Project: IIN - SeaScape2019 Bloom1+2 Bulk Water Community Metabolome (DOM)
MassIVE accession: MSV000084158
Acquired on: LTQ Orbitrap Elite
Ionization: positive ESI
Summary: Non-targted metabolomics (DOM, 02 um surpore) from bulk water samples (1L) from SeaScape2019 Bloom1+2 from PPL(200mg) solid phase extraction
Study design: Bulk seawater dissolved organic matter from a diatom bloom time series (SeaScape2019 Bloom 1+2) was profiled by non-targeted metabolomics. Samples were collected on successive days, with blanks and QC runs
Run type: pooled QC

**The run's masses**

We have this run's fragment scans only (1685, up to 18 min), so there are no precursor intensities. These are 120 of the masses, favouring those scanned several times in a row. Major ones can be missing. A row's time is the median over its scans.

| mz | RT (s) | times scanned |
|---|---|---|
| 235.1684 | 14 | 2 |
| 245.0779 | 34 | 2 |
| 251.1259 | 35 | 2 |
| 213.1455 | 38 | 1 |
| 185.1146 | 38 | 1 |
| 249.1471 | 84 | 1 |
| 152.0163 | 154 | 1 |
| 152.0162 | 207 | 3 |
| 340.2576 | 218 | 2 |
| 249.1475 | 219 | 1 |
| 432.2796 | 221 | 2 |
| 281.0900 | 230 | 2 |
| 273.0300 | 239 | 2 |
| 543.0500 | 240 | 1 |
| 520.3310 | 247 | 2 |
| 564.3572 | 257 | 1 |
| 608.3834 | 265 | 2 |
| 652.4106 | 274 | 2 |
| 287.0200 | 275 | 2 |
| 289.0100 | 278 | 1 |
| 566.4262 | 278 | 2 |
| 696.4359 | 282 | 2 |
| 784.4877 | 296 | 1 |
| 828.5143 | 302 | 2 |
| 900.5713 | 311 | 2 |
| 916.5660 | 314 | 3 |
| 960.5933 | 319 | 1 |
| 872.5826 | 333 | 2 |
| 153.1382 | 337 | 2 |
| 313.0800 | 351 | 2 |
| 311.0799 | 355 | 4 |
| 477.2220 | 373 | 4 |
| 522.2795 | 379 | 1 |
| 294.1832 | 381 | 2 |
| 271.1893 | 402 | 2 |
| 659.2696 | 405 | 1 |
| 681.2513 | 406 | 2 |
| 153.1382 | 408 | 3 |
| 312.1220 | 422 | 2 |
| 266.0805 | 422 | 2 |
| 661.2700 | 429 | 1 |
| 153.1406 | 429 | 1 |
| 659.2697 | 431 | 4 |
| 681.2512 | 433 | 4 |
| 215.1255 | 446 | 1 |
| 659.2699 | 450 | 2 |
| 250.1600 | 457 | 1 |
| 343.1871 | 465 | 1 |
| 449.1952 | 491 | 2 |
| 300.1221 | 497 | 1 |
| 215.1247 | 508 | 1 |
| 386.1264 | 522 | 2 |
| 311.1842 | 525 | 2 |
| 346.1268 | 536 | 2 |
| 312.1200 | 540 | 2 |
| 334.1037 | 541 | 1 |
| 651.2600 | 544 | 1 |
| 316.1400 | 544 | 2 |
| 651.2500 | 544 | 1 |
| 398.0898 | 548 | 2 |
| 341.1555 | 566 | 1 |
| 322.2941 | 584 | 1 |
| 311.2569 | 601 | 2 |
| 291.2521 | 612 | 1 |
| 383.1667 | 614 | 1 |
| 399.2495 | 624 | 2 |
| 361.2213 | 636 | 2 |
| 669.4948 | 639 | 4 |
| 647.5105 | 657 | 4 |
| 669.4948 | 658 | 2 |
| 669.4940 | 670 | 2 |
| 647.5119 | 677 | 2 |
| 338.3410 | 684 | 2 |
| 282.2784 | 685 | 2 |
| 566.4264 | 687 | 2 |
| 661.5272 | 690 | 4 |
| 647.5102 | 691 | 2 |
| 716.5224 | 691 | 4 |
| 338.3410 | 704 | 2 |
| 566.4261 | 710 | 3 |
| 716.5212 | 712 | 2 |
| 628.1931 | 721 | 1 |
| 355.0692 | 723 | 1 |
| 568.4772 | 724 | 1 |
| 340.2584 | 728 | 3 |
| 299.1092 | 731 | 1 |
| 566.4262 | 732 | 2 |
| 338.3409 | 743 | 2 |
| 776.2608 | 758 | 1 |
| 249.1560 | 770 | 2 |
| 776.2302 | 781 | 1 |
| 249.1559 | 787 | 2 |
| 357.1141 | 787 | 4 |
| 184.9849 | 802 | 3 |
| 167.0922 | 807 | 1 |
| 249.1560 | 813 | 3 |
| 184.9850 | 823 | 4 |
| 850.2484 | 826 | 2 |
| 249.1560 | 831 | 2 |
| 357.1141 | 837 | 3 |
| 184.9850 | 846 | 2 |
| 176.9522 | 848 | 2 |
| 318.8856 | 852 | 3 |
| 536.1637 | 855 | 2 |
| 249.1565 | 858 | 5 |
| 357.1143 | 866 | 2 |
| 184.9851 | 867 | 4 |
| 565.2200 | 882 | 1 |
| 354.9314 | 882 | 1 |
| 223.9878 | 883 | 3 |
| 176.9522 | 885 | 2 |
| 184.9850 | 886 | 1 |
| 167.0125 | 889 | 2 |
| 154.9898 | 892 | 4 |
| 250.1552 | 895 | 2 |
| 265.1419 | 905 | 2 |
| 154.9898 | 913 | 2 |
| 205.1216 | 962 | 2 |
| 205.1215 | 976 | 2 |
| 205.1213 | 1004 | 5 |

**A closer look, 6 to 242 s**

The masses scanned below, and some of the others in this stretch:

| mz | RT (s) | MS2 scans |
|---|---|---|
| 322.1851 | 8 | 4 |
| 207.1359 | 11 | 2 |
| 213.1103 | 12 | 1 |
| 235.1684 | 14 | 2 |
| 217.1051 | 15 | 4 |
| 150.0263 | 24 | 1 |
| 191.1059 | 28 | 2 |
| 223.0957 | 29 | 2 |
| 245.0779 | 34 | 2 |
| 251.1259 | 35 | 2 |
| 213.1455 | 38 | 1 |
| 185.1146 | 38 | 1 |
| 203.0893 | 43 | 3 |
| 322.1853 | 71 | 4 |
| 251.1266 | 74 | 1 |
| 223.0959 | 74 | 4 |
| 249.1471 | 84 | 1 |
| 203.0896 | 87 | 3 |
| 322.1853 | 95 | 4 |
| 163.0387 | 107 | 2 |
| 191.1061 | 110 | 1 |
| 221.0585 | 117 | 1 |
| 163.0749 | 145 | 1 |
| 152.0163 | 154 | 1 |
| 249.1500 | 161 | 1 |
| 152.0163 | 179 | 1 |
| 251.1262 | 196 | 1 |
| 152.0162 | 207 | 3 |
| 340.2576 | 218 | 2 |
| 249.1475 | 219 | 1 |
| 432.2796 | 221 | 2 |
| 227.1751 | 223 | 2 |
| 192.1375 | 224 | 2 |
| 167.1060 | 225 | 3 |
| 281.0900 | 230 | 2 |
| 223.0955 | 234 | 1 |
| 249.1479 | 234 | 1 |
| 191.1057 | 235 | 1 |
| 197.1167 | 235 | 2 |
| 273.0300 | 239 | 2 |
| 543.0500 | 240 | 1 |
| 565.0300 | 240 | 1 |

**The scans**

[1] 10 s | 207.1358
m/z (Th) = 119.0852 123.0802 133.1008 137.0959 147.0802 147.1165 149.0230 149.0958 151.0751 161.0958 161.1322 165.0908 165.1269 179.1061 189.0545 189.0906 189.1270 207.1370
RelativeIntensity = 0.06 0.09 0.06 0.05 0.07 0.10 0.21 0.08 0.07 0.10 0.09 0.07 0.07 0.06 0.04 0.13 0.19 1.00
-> Composition C13H19O2+; not identified further.
Fragment ions: m/z 207.1370 C13H19O2+ (precursor); m/z 189.1270 C13H17O+ (H2O lost); m/z 179.1061 C11H15O2+ (C2H4 lost); m/z 165.1269 C11H17O+ (C2H2O lost); m/z 165.0908 C10H13O2+ (C3H6 lost); m/z 161.1322 C12H17+ (CH2O2 lost); m/z 161.0958 C11H13O+ (C2H6O lost); m/z 151.0751 C9H11O2+ (C4H8 lost); m/z 149.0958 C10H13O+ (C3H6O lost); m/z 147.1165 C11H15+ (C2H4O2 lost); m/z 147.0802 C10H11O+ (C3H8O lost); m/z 137.0959 C9H13O+ (C4H6O lost); m/z 133.1008 C10H13+ (C3H6O2 lost); m/z 123.0802 C8H11O+ (C5H8O lost); m/z 119.0852 C9H11+ (C4H8O2 lost)

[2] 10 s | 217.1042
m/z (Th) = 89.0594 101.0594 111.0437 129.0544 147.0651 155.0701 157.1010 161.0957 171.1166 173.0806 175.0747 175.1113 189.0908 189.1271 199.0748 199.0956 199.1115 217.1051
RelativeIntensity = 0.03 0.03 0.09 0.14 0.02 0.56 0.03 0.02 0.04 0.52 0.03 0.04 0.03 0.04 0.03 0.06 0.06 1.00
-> Ion C10H17O5+, likely [M+H]+ of C10H16O5; structure open.
Fragment ions: m/z 217.1051 C10H17O5+ (precursor); m/z 199.0956 C10H15O4+ (H2O lost); m/z 173.0806 C8H13O4+ (C2H4O lost); m/z 155.0701 C8H11O3+ (C2H6O2 lost); m/z 129.0544 C6H9O3+ (C4H8O2 lost); m/z 111.0437 C6H7O2+; m/z 101.0594 C5H9O2+; m/z 89.0594 C4H9O2+

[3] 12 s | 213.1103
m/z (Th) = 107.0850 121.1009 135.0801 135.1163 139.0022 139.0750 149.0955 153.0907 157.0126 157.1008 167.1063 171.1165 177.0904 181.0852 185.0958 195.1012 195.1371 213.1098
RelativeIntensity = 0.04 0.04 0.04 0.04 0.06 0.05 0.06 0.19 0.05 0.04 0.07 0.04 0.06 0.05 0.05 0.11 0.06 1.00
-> Losses from the precursor: H2O to 195.1012, 2 H2O to 177.0904, CH2O2 to 167.1063, C2H4O2 to 153.0907. Low-mass fragments fit 135.1163 C10H15+, 121.1009 C9H13+, 107.0850 C8H11+. No formula scored well. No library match.

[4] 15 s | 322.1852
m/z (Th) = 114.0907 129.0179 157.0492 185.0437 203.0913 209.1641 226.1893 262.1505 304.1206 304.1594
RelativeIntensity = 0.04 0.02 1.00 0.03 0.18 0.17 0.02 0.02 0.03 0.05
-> Tentative composition C14H28NO7+. The call may need more than this one scan.
Fragment ions: m/z 203.0913 C9H15O5+; m/z 157.0492 C7H9O4+

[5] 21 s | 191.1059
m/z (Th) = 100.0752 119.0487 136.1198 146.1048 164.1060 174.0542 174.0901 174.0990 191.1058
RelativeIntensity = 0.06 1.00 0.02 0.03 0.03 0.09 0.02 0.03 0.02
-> Tentative composition C12H15O2+.
Fragment ions: m/z 191.1058 C12H15O2+ (precursor); m/z 119.0487 C8H7O+ (C4H8O lost)

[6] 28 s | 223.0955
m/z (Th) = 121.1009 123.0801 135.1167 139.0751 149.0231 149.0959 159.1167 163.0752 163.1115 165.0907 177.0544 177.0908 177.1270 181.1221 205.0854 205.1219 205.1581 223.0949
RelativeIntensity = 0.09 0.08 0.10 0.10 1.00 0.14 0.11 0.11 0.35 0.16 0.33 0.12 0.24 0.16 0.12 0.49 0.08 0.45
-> Tentatively Diethyl phthalate, CCOC(=O)c1ccccc1C(=O)OCC or a related isomer (C12H14O4, [M+H]+).
Fragment ions: m/z 223.0949 C12H15O4+ (precursor); m/z 205.0854 C12H13O3+ (H2O lost); m/z 177.0908 C11H13O2+ (CH2O2 lost); m/z 177.0544 C10H9O3+ (C2H6O lost); m/z 165.0907 C10H13O2+ (C2H2O2 lost); m/z 163.0752 C10H11O2+ (C2H4O2 lost); m/z 149.0959 C10H13O+ (C2H2O3 lost); m/z 149.0231 C8H5O3+ (C4H10O lost); m/z 139.0751 C8H11O2+ (C4H4O2 lost); m/z 135.1167 C10H15+ (C2O4 lost); m/z 123.0801 C8H11O+; m/z 121.1009 C9H13+
Ranked candidates for C12H14O4 [M+H]+: Diethyl phthalate, CCOC(=O)c1ccccc1C(=O)OCC, p=0.41; other, p=0.59

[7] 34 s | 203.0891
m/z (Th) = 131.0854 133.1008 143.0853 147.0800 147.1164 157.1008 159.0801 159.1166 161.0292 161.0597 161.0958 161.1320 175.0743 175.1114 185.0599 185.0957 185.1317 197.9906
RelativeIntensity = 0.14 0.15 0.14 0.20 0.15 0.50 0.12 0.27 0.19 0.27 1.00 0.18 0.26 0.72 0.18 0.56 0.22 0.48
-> Low-mass fragments fit 157.1008 C12H13+, 143.0853 C11H11+, 131.0854 C10H11+. No formula scored well. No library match.

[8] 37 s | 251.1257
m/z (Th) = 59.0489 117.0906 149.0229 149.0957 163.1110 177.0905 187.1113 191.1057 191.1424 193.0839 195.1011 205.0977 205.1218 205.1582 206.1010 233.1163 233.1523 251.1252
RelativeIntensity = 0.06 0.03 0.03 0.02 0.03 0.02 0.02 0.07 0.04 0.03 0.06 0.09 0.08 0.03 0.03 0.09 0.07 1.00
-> Losses from the precursor: H2O to 233.1163, CH2O2 to 205.1218, C2H4O2 to 191.1057, CH2O2 + H2O to 187.1113. Low-mass fragments fit 59.0489 C3H7O+. No formula scored well. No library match.

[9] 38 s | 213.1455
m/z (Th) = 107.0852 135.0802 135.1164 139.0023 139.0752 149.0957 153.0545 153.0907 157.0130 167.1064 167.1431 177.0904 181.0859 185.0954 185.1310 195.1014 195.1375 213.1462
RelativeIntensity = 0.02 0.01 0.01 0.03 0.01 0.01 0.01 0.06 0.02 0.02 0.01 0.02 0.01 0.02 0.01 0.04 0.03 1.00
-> No formula scored well. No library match.

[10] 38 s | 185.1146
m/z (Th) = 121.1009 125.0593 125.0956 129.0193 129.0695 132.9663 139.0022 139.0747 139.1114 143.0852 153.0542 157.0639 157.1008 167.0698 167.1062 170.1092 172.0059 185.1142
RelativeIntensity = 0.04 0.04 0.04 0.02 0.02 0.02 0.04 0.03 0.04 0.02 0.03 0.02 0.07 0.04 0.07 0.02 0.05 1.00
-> No formula scored well. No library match.

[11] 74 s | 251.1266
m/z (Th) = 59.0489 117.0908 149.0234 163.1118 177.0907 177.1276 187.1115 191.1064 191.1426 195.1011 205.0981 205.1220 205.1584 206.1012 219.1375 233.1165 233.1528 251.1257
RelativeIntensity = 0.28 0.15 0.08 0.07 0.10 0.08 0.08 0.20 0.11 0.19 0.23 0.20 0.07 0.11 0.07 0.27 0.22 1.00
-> Ion C14H19O4+, likely [M+H]+ of C14H18O4; structure open.
Fragment ions: m/z 251.1257 C14H19O4+ (precursor); m/z 233.1165 C14H17O3+ (H2O lost); m/z 205.1220 C13H17O2+ (CH2O2 lost); m/z 195.1011 C11H15O3+ (C3H4O lost); m/z 191.1064 C12H15O2+ (C2H4O2 lost); m/z 187.1115 C13H15O+ (CH2O2 + H2O lost); m/z 177.1276 C12H17O+ (C2H2O3 lost); m/z 177.0907 C11H13O2+ (C3H6O2 lost); m/z 163.1118 C11H15O+ (C3H4O3 lost); m/z 149.0234 C8H5O3+; m/z 117.0908 C6H13O2+; m/z 59.0489 C3H7O+
Ranked candidates for C14H18O4 [M+H]+: Dipropyl phthalate, CCCOC(=O)c1ccccc1C(=O)OCCC, p=0.15; other, p=0.85

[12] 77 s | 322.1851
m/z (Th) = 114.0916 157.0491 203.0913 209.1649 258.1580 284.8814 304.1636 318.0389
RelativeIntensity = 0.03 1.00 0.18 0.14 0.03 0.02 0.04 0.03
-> Tentative composition C14H28NO7+. The call may need more than this one scan.
Fragment ions: m/z 203.0913 C9H15O5+; m/z 157.0491 C7H9O4+

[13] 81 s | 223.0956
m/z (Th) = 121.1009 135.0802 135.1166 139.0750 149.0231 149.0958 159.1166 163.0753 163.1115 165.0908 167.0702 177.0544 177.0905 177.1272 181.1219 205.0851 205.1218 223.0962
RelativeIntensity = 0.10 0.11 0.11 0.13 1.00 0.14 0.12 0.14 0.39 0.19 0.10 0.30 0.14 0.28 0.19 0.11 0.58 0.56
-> Tentatively Diethyl phthalate, CCOC(=O)c1ccccc1C(=O)OCC or a related isomer (C12H14O4, [M+H]+).
Fragment ions: m/z 223.0962 C12H15O4+ (precursor); m/z 205.0851 C12H13O3+ (H2O lost); m/z 177.0905 C11H13O2+ (CH2O2 lost); m/z 177.0544 C10H9O3+ (C2H6O lost); m/z 167.0702 C9H11O3+ (C3H4O lost); m/z 165.0908 C10H13O2+ (C2H2O2 lost); m/z 163.0753 C10H11O2+ (C2H4O2 lost); m/z 149.0958 C10H13O+ (C2H2O3 lost); m/z 149.0231 C8H5O3+ (C4H10O lost); m/z 139.0750 C8H11O2+ (C4H4O2 lost); m/z 135.1166 C10H15+ (C2O4 lost); m/z 135.0802 C9H11O+ (C3H4O3 lost); m/z 121.1009 C9H13+
Ranked candidates for C12H14O4 [M+H]+: Diethyl phthalate, CCOC(=O)c1ccccc1C(=O)OCC, p=0.41; other, p=0.59

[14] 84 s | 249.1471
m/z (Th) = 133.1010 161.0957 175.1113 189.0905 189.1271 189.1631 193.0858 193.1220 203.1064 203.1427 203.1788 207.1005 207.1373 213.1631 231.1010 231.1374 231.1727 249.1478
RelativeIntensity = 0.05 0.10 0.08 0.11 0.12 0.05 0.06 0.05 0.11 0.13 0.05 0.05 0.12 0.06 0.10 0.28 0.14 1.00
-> Ion C15H21O3+, likely [M+H]+ of C15H20O3; structure open.
Fragment ions: m/z 249.1478 C15H21O3+ (precursor); m/z 231.1374 C15H19O2+ (H2O lost); m/z 207.1373 C13H19O2+ (C2H2O lost); m/z 207.1005 C12H15O3+ (C3H6 lost); m/z 203.1427 C14H19O+ (CH2O2 lost); m/z 203.1064 C13H15O2+ (C2H6O lost); m/z 193.1220 C12H17O2+ (C3H4O lost); m/z 193.0858 C11H13O3+ (C4H8 lost); m/z 189.1271 C13H17O+ (C2H4O2 lost); m/z 189.0905 C12H13O2+ (C3H8O lost); m/z 175.1113 C12H15O+ (C3H6O2 lost); m/z 161.0957 C11H13O+ (C4H8O2 lost); m/z 133.1010 C10H13+
Ranked candidates for C15H20O3 [M+H]+: parthenolide, C=C1C(=O)OC2C1CCC(C)=CCCC1(C)OC21, p=0.15; Terrecyclic Acid, C=C1C(=O)CC2C3CCC(C(=O)O)C12CC3(C)C, p=0.04; other, p=0.81

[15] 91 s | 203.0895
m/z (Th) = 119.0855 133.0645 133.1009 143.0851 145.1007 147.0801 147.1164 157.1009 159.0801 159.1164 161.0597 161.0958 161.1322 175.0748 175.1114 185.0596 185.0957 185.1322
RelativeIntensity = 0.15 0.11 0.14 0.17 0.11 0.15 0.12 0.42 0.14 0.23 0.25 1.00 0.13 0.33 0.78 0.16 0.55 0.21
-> Low-mass fragments fit 157.1009 C12H13+, 145.1007 C11H13+, 143.0851 C11H11+, 133.1009 C10H13+, 119.0855 C9H11+. No formula scored well. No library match.

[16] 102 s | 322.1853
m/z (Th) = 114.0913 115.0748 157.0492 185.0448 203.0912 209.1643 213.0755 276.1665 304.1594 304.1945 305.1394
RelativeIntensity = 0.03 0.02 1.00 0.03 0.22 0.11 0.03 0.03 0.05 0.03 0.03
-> Tentative composition C14H28NO7+. The call may need more than this one scan.
Fragment ions: m/z 203.0912 C9H15O5+; m/z 157.0492 C7H9O4+

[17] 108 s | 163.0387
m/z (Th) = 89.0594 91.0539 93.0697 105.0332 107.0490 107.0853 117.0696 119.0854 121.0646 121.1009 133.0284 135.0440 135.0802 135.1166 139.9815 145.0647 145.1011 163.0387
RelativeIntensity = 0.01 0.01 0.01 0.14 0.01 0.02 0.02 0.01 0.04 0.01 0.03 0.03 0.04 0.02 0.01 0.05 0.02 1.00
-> Composition C9H7O3+; not identified further.

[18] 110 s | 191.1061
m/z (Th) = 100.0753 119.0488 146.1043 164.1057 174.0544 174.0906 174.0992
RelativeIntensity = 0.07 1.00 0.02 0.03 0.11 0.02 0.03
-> Tentative composition C12H15O2+.
Fragment ions: m/z 119.0488 C8H7O+ (C4H8O lost)

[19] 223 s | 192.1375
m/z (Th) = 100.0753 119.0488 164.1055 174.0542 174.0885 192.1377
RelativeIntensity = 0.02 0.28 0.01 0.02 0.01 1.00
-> Composition C12H18NO+; not identified further.
Fragment ions: m/z 192.1377 C12H18NO+ (precursor); m/z 119.0488 C8H7O+ (C4H11N lost); m/z 100.0753 C5H10NO+ (C7H8 lost)

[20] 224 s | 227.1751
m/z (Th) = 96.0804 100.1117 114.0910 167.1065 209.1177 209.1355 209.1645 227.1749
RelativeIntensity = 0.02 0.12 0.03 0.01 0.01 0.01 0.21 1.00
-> Ion C12H23N2O2+, likely [M+H]+ of C12H22N2O2; structure open.
Fragment ions: m/z 227.1749 C12H23N2O2+ (precursor); m/z 209.1645 C12H21N2O+ (H2O lost); m/z 167.1065 C10H15O2+ (C2H8N2 lost); m/z 114.0910 C6H12NO+; m/z 100.1117 C6H14N+; m/z 96.0804 C6H10N+
Ranked candidates for C12H22N2O2 [M+H]+: 1,8-diazacyclotetradeca-7,14-diene-7,14-diol, OC1=NCCCCCC(O)=NCCCCC1, p=0.41; 1,8-diazacyclotetradecane-2,7-dione, O=C1CCCCC(=O)NCCCCCCN1, p=0.11; 6-(3,4,5,6-tetrahydro-2H-azepin-7-ylamino)hexanoic acid, O=C(O)CCCCCNC1=NCCCCC1, p=0.06; other, p=0.42

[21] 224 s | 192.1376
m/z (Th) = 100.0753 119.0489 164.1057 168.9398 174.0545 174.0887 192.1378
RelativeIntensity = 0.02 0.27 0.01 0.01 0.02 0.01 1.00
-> Composition C12H18NO+; not identified further. Likely class: Benzene and substituted derivatives.
Fragment ions: m/z 192.1378 C12H18NO+ (precursor); m/z 119.0489 C8H7O+ (C4H11N lost); m/z 100.0753 C5H10NO+ (C7H8 lost)

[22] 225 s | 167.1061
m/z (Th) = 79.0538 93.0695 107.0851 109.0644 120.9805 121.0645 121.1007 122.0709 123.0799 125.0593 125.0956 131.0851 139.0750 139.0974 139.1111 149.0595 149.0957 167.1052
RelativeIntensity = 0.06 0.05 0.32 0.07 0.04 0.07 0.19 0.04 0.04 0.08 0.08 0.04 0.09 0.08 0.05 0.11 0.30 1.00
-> Composition C10H15O2+; not identified further.
Fragment ions: m/z 167.1052 C10H15O2+ (precursor); m/z 149.0957 C10H13O+ (H2O lost); m/z 139.1111 C9H15O+ (CO lost); m/z 139.0750 C8H11O2+ (C2H4 lost); m/z 131.0851 C10H11+ (2 H2O lost); m/z 125.0956 C8H13O+ (C2H2O lost); m/z 125.0593 C7H9O2+ (C3H6 lost); m/z 123.0799 C8H11O+ (C2H4O lost); m/z 121.1007 C9H13+ (CH2O2 lost); m/z 121.0645 C8H9O+ (C2H6O lost); m/z 109.0644 C7H9O+ (C3H6O lost); m/z 107.0851 C8H11+ (C2H4O2 lost); m/z 93.0695 C7H9+ (C3H6O2 lost); m/z 79.0538 C6H7+ (C4H8O2 lost)

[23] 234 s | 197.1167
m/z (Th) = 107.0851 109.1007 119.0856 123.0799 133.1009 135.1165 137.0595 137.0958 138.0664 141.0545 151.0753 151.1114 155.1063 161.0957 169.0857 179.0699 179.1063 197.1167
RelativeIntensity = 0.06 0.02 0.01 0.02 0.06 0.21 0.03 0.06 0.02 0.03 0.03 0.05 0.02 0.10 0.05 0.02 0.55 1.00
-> C11H16O3, [M+H]+: Loliolide or an isomer (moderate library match). CC12CC(O)CC(C)(C)C1=CC(=O)O2.
Fragment ions: m/z 197.1167 C11H17O3+ (precursor); m/z 179.1063 C11H15O2+ (H2O lost); m/z 161.0957 C11H13O+ (2 H2O lost); m/z 151.1114 C10H15O+ (CH2O2 lost); m/z 151.0753 C9H11O2+ (C2H6O lost); m/z 137.0958 C9H13O+ (C2H4O2 lost); m/z 137.0595 C8H9O2+ (C3H8O lost); m/z 135.1165 C10H15+ (CH2O3 lost); m/z 133.1009 C10H13+ (CH2O2 + H2O lost); m/z 123.0799 C8H11O+ (C3H6O2 lost); m/z 119.0856 C9H11+ (C2H6O3 lost); m/z 109.1007 C8H13+ (C3H4O3 lost); m/z 107.0851 C8H11+ (C3H6O3 lost)

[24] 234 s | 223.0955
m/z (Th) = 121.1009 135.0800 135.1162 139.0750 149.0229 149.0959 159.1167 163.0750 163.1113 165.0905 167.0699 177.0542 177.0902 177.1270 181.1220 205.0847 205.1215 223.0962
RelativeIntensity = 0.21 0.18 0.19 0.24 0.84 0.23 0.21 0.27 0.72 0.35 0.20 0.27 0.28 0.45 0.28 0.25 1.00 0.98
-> Ion C12H15O4+, likely [M+H]+ of C12H14O4; structure open.
Fragment ions: m/z 223.0962 C12H15O4+ (precursor); m/z 205.0847 C12H13O3+ (H2O lost); m/z 177.0902 C11H13O2+ (CH2O2 lost); m/z 177.0542 C10H9O3+ (C2H6O lost); m/z 167.0699 C9H11O3+ (C3H4O lost); m/z 165.0905 C10H13O2+ (C2H2O2 lost); m/z 163.0750 C10H11O2+ (C2H4O2 lost); m/z 149.0959 C10H13O+ (C2H2O3 lost); m/z 149.0229 C8H5O3+ (C4H10O lost); m/z 139.0750 C8H11O2+ (C4H4O2 lost); m/z 135.1162 C10H15+ (C2O4 lost); m/z 135.0800 C9H11O+ (C3H4O3 lost); m/z 121.1009 C9H13+
Ranked candidates for C12H14O4 [M+H]+: Diethyl phthalate, CCOC(=O)c1ccccc1C(=O)OCC, p=0.11; Monobutyl phthalate, CCCCOC(=O)c1ccccc1C(=O)O, p=0.06; other, p=0.83

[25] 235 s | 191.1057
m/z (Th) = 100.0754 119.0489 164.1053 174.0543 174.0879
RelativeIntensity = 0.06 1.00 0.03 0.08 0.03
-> Tentative composition C12H15O2+.
Fragment ions: m/z 119.0489 C8H7O+ (C4H8O lost)

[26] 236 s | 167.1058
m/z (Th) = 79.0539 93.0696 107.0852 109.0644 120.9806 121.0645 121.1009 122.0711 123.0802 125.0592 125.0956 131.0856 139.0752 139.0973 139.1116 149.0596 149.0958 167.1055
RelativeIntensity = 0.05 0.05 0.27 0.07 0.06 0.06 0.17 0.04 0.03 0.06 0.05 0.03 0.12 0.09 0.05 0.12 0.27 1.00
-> Composition C10H15O2+; not identified further.
Fragment ions: m/z 167.1055 C10H15O2+ (precursor); m/z 149.0958 C10H13O+ (H2O lost); m/z 139.1116 C9H15O+ (CO lost); m/z 139.0752 C8H11O2+ (C2H4 lost); m/z 131.0856 C10H11+ (2 H2O lost); m/z 125.0956 C8H13O+ (C2H2O lost); m/z 125.0592 C7H9O2+ (C3H6 lost); m/z 123.0802 C8H11O+ (C2H4O lost); m/z 121.1009 C9H13+ (CH2O2 lost); m/z 121.0645 C8H9O+ (C2H6O lost); m/z 109.0644 C7H9O+ (C3H6O lost); m/z 107.0852 C8H11+ (C2H4O2 lost); m/z 93.0696 C7H9+ (C3H6O2 lost); m/z 79.0539 C6H7+ (C4H8O2 lost)

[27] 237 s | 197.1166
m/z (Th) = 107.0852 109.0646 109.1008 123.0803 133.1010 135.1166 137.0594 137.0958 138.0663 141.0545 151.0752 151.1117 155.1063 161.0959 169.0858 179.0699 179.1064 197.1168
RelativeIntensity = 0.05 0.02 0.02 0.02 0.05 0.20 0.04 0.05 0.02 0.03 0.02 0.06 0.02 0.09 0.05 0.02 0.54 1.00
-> C11H16O3, [M+H]+: Loliolide or an isomer (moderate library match). CC1(C)CC(O)CC2(C)OC(=O)C=C12.
Fragment ions: m/z 197.1168 C11H17O3+ (precursor); m/z 179.1064 C11H15O2+ (H2O lost); m/z 161.0959 C11H13O+ (2 H2O lost); m/z 151.1117 C10H15O+ (CH2O2 lost); m/z 151.0752 C9H11O2+ (C2H6O lost); m/z 137.0958 C9H13O+ (C2H4O2 lost); m/z 137.0594 C8H9O2+ (C3H8O lost); m/z 135.1166 C10H15+ (CH2O3 lost); m/z 133.1010 C10H13+ (CH2O2 + H2O lost); m/z 123.0803 C8H11O+ (C3H6O2 lost); m/z 109.1008 C8H13+ (C3H4O3 lost); m/z 109.0646 C7H9O+ (C4H8O2 lost); m/z 107.0852 C8H11+ (C3H6O3 lost)

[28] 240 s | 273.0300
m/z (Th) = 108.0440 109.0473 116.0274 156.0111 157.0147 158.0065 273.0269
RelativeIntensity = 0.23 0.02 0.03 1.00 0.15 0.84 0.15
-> Ranked ion formulas (unconfirmed): C13H9N2O3S+ 0.14. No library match.

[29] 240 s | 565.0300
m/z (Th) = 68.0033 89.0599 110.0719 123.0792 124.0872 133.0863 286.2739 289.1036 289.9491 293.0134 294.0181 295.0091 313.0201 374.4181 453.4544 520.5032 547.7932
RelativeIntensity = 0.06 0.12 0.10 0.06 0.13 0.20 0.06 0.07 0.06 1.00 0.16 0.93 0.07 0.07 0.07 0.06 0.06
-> Low-mass fragments fit 133.0863 C6H13O3+, 89.0599 C4H9O2+. Often a marker: 133.0863 (polyethylene glycol unit); isomers are possible. No formula scored well. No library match.

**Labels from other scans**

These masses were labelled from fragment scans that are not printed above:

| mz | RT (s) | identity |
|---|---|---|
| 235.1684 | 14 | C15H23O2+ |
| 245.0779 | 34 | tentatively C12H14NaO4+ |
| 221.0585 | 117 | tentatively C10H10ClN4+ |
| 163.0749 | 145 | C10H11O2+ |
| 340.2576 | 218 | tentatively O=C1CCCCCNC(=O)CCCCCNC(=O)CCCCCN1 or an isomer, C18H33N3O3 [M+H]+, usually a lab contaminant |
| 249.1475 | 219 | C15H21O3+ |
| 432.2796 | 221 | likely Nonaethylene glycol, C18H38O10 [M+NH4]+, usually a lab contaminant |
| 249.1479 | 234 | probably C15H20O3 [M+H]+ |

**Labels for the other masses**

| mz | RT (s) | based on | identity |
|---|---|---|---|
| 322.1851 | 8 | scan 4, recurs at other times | tentatively C14H28NO7+ (perhaps background, or a peak's tail) |
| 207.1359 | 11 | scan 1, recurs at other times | C13H19O2+ (perhaps background, or a peak's tail) |
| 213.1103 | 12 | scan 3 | unassigned |
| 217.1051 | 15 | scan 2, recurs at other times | probably C10H16O5 [M+H]+ (perhaps background, or a peak's tail) |
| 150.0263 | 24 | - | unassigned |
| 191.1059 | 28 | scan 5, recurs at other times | tentatively C12H15O2+ (perhaps background, or a peak's tail) |
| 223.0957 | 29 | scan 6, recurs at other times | tentatively Diethyl phthalate or an isomer, C12H14O4 [M+H]+, usually a lab contaminant (perhaps background, or a peak's tail) |
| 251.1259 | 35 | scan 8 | unassigned |
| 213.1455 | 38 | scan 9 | unassigned |
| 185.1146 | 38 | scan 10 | unassigned |
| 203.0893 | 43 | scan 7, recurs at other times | unassigned (perhaps background, or a peak's tail) |
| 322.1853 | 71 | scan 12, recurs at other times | tentatively C14H28NO7+ (perhaps background, or a peak's tail) |
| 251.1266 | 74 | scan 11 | probably C14H18O4 [M+H]+ |
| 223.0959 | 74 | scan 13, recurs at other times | tentatively Diethyl phthalate or an isomer, C12H14O4 [M+H]+, usually a lab contaminant (perhaps background, or a peak's tail) |
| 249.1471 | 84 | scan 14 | probably C15H20O3 [M+H]+ |
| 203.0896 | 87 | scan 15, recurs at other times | unassigned (perhaps background, or a peak's tail) |
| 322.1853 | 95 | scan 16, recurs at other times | tentatively C14H28NO7+ (perhaps background, or a peak's tail) |
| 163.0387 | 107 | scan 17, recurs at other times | probably C9H7O3+ (perhaps background, or a peak's tail) |
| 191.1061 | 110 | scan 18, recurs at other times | tentatively C12H15O2+ (perhaps background, or a peak's tail) |
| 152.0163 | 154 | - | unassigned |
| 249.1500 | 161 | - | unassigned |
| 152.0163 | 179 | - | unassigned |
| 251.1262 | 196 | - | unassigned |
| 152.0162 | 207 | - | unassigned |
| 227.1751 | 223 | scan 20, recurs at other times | probably C12H22N2O2 [M+H]+ (perhaps background, or a peak's tail) |
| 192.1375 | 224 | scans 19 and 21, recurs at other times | C12H18NO+ (perhaps background, or a peak's tail) |
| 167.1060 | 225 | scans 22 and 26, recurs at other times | C10H15O2+ (perhaps background, or a peak's tail) |
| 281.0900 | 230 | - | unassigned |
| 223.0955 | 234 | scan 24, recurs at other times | probably C12H14O4 [M+H]+ (perhaps background, or a peak's tail) |
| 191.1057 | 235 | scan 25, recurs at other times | tentatively C12H15O2+ (perhaps background, or a peak's tail) |
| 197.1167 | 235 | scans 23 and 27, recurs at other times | tentatively Loliolide or an isomer, C11H16O3 [M+H]+ (perhaps background, or a peak's tail) |
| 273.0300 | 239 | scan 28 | unassigned |
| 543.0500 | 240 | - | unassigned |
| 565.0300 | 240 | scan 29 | unassigned |